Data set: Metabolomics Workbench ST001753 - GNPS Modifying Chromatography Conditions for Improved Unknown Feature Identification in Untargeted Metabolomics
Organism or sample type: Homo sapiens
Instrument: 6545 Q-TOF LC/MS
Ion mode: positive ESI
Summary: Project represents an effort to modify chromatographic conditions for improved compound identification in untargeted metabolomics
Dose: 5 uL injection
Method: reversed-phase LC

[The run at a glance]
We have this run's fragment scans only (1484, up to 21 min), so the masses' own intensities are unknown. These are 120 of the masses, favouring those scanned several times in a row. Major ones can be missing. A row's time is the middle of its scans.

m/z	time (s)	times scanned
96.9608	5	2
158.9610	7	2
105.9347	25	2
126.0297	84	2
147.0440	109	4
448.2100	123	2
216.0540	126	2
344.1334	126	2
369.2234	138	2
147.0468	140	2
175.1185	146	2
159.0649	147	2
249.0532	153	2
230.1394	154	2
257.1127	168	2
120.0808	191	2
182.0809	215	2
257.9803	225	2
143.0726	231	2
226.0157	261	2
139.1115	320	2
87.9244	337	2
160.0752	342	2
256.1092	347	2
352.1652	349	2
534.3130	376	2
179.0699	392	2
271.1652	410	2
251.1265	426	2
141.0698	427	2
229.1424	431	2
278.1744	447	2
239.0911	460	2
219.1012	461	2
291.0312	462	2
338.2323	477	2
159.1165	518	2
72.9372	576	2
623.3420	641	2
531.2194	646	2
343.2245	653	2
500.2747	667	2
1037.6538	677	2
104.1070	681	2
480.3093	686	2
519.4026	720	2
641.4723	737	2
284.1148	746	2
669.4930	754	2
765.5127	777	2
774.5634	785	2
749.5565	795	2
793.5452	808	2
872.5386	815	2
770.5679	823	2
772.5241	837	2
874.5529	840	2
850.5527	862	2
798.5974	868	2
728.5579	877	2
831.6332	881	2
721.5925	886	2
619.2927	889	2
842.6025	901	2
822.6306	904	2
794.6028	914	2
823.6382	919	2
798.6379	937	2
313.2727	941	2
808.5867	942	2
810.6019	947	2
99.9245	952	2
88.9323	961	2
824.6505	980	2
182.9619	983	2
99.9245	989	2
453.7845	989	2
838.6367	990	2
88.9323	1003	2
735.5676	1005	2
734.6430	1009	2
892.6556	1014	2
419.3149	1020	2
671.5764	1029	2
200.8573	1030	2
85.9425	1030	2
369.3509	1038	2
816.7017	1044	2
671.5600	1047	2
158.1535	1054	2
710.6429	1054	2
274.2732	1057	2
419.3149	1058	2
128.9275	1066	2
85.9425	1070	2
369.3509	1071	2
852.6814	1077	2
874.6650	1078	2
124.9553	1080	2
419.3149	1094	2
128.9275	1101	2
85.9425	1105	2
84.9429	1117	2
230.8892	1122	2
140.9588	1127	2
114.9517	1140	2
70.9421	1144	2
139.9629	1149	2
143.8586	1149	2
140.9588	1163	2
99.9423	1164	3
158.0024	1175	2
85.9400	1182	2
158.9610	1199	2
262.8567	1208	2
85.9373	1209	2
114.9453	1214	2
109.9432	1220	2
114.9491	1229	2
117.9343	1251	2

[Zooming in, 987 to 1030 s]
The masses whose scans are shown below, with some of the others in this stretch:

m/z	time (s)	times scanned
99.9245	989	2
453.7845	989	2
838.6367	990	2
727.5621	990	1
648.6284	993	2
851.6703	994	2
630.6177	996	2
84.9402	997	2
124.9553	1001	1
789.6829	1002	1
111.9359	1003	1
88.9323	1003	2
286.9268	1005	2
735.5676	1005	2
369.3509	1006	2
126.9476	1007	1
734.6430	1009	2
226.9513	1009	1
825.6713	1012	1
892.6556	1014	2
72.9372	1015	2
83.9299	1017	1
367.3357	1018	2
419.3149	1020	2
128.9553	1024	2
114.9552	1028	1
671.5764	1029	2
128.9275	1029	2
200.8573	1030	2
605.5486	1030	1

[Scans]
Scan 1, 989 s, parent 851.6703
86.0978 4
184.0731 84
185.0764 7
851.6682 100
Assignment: Probably PC O-42:5, C50H92NO7P, as [M+H]+. The selected precursor is its M+1 isotope peak.

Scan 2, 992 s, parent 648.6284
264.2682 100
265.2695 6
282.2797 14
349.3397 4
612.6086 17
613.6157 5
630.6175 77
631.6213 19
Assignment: Cer 18:1;O2/24:1, C42H81NO3, [M+H]+; ceramide by its class-specific fragments. Double-bond positions are not determined.
Fragment ions:
630.6175 C42H80NO2+ loss of H2O
612.6086 C42H78NO+ loss of 2 H2O
282.2797 C18H36NO+
264.2682 C18H34N+

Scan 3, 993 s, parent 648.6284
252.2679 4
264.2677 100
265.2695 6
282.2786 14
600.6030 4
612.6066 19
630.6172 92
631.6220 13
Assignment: [M+H]+ of Cer 18:1;O2/24:1, C42H81NO3 (rule-based lipid annotation). Double-bond positions are not determined.
Fragment ions:
630.6172 C42H80NO2+ loss of H2O
612.6066 C42H78NO+ loss of 2 H2O
282.2786 C18H36NO+
264.2677 C18H34N+

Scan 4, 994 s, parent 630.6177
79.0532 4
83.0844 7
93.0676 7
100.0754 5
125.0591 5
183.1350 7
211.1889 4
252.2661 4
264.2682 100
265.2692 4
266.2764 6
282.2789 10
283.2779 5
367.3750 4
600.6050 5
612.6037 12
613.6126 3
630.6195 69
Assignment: Comes out with scan 2, and together they fit one molecule, C42H81NO3, as [M+H]+ there and [M+H-H2O]+ here. That would make the ion C42H80NO2+.
Fragment ions:
630.6195 precursor
612.6037 C42H78NO+ loss of H2O
600.6050 C41H78NO+ loss of CH2O
282.2789 C18H36NO+
264.2682 C18H34N+
125.0591 C7H9O2+
100.0754 C5H10NO+
83.0844 C6H11+

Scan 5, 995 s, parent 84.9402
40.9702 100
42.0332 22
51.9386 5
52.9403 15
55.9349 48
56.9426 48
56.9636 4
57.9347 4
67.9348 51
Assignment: Likely inorganic or metal-containing ion.

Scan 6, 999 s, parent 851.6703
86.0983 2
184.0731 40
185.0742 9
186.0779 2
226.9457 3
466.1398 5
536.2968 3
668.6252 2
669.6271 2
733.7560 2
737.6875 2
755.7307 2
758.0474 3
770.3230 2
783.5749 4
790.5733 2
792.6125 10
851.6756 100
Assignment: A weak lead: PC O-42:5, C50H92NO7P, [M+H]+. The selected precursor is its M+1 isotope peak.

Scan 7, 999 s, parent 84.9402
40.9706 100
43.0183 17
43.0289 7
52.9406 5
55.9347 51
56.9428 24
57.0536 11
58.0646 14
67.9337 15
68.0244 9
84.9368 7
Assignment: Likely inorganic or metal-containing ion.

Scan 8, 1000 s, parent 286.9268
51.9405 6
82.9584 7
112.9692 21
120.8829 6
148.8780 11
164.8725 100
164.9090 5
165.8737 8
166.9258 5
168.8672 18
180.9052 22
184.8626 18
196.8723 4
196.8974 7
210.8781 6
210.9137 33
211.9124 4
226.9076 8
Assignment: Likely inorganic or metal-containing ion.

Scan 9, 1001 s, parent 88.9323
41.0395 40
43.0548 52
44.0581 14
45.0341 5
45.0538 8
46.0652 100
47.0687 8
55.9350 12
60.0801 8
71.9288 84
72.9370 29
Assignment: Likely iron adduct ion: FeHO2+.

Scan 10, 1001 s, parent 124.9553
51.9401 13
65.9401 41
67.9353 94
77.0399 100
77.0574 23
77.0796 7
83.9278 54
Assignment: Likely inorganic or metal-containing ion.

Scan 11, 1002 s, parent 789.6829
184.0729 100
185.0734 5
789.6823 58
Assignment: SM 40:0;O2, C45H93N2O6P, [M+H]+; sphingomyelin by its class-specific fragments.
Fragment ions:
789.6823 precursor
184.0729 C5H15NO4P+

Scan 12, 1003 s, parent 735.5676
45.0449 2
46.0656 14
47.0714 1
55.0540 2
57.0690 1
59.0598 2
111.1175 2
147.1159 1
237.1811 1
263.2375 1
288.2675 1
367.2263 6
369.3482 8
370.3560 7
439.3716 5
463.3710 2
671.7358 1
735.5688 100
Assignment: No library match. Formula: undetermined. By mass alone: 147.1159 C11H15+, 59.0598 C2H7N2+, 57.0690 C4H9+, 55.0540 C4H7+, 46.0656 C2H8N+.

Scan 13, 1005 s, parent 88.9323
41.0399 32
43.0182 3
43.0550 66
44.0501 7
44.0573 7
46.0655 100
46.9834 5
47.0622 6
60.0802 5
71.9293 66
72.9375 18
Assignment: Likely iron adduct ion: FeHO2+.

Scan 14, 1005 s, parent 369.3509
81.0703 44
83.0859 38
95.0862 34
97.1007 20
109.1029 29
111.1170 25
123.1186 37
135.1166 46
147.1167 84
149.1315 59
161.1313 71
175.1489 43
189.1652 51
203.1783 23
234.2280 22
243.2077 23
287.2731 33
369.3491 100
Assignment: The ion is C27H45+.
Fragment ions:
369.3491 precursor
287.2731 C21H35+ loss of C6H10
203.1783 C15H23+
161.1313 C12H17+
149.1315 C11H17+
147.1167 C11H15+
135.1166 C10H15+
111.1170 C8H15+
97.1007 C7H13+
95.0862 C7H11+
83.0859 C6H11+
81.0703 C6H9+

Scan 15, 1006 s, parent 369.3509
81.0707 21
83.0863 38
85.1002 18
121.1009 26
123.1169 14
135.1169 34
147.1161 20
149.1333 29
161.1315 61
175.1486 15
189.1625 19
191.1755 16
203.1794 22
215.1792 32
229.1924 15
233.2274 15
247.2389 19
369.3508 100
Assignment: The ion is C27H45+. Class: Steroids and steroid derivatives.
Fragment ions:
369.3508 precursor
215.1792 C16H23+
203.1794 C15H23+
189.1625 C14H21+
175.1486 C13H19+
161.1315 C12H17+
147.1161 C11H15+
135.1169 C10H15+
123.1169 C9H15+
121.1009 C9H13+
85.1002 C6H13+
81.0707 C6H9+

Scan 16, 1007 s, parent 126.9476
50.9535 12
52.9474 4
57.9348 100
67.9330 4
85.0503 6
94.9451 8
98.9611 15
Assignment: Likely inorganic or metal-containing ion.

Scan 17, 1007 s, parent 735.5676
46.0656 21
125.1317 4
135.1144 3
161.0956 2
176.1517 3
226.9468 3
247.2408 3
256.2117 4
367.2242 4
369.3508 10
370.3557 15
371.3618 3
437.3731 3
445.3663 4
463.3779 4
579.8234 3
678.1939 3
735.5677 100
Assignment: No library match. Formula: undetermined. By mass alone: 125.1317 C9H17+, 46.0656 C2H8N+.

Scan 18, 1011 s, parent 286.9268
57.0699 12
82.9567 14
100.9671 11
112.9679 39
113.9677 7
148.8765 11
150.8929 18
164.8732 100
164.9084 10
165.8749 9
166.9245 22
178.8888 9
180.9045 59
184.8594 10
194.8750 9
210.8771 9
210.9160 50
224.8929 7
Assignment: Likely inorganic or metal-containing ion.

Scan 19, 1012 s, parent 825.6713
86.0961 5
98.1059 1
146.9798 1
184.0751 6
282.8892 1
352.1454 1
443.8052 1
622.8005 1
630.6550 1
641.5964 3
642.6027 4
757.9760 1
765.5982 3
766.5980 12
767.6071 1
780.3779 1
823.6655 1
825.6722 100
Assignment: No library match. Formula: undetermined. Precursor loses C3H9N to 766.5980. By mass alone: 86.0961 C5H12N+.

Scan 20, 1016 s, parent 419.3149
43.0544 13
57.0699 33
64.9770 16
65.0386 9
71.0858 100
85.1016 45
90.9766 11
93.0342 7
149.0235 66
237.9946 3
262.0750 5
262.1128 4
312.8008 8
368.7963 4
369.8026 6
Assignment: C26H43O4+; most likely C26H42O4 as [M+H]+. No structure assigned. Class: Benzene and substituted derivatives.
Fragment ions:
149.0235 C8H5O3+
93.0342 C6H5O+
85.1016 C6H13+
71.0858 C5H11+
65.0386 C5H5+
57.0699 C4H9+
43.0544 C3H7+

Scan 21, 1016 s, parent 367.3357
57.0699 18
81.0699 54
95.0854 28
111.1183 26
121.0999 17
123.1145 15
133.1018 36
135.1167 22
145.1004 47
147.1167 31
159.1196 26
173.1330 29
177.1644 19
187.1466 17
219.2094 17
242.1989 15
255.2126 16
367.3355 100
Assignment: The ion is C27H43+. Class: Steroids and steroid derivatives.
Chance of each structure:
22R-hydroxycholesterol (LMST01010086), CC(C)CCC(O)C(C)C1CCC2C3CC=C4CC(O)CCC4(C)C3CCC12C as [M+H-2H2O]+, p=0.22
4beta-hydroxy-cholesterol (LMST01010014), CC(C)CCCC(C)C1CCC2C3CC=C4C(O)C(O)CCC4(C)C3CCC12C as [M+H-2H2O]+, p=0.12
cholest-5-ene-3beta,24-diol, CC(C)C(O)CCC(C)C1CCC2C3CC=C4CC(O)CCC4(C)C3CCC12C as [M+H-2H2O]+, p=0.10
CC(C)CCCC(C)C1CCC2C3C=CC4=CC=CCC4(C)C3CCC12C as [M+H]+, p=0.07
20S-Hydroxycholesterol, CC(C)CCCC(C)(O)C1CCC2C3CC=C4CC(O)CCC4(C)C3CCC21C as [M+H-2H2O]+, p=0.06
none of these, p=0.43
Fragment ions:
367.3355 precursor
219.2094 C16H27+
173.1330 C13H17+
147.1167 C11H15+
145.1004 C11H13+
135.1167 C10H15+
133.1018 C10H13+
121.0999 C9H13+
95.0854 C7H11+
81.0699 C6H9+
57.0699 C4H9+

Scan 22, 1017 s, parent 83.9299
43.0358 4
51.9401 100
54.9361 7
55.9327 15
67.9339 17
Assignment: Likely inorganic or metal-containing ion.

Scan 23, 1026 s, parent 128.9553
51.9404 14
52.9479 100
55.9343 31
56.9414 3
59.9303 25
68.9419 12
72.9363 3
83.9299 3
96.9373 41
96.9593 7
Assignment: Likely inorganic or metal-containing ion.

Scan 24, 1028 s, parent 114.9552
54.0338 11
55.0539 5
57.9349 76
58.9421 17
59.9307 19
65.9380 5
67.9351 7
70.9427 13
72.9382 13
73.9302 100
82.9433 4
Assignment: Likely inorganic or metal-containing ion.

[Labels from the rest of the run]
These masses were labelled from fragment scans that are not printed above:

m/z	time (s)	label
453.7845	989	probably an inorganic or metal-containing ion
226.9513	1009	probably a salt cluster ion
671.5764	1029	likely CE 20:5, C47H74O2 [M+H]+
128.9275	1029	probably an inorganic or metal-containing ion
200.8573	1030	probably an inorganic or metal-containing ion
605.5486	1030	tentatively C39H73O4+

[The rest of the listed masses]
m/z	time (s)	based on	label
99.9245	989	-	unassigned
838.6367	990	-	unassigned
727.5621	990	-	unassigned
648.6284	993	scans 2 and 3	Cer 18:1;O2/24:1, C42H81NO3 [M+H]+
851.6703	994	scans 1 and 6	perhaps an isotope peak of C50H93NO7P+
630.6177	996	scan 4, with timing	probably [M+H-H2O]+ of the molecule that gives 648.6284 (Cer 18:1;O2/24:1)
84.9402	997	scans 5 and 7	probably an inorganic or metal-containing ion
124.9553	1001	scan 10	probably an inorganic or metal-containing ion
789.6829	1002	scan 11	SM 40:0;O2, C45H93N2O6P [M+H]+
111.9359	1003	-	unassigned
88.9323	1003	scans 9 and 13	probably an iron adduct ion
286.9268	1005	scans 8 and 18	probably an inorganic or metal-containing ion
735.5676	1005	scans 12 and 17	unassigned
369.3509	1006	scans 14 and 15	C27H45+
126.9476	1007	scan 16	probably an inorganic or metal-containing ion
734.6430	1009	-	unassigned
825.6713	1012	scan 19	unassigned
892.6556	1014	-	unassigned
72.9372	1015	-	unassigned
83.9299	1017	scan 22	probably an inorganic or metal-containing ion
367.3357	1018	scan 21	C27H43+
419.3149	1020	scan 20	probably C26H42O4 [M+H]+
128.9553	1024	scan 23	probably an inorganic or metal-containing ion
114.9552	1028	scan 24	probably an inorganic or metal-containing ion

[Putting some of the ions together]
- At 993 s, 2 masses probably come from one molecule, Cer 18:1;O2/24:1 (C42H81NO3): 648.6284 [M+H]+ and 630.6177 [M+H-H2O]+.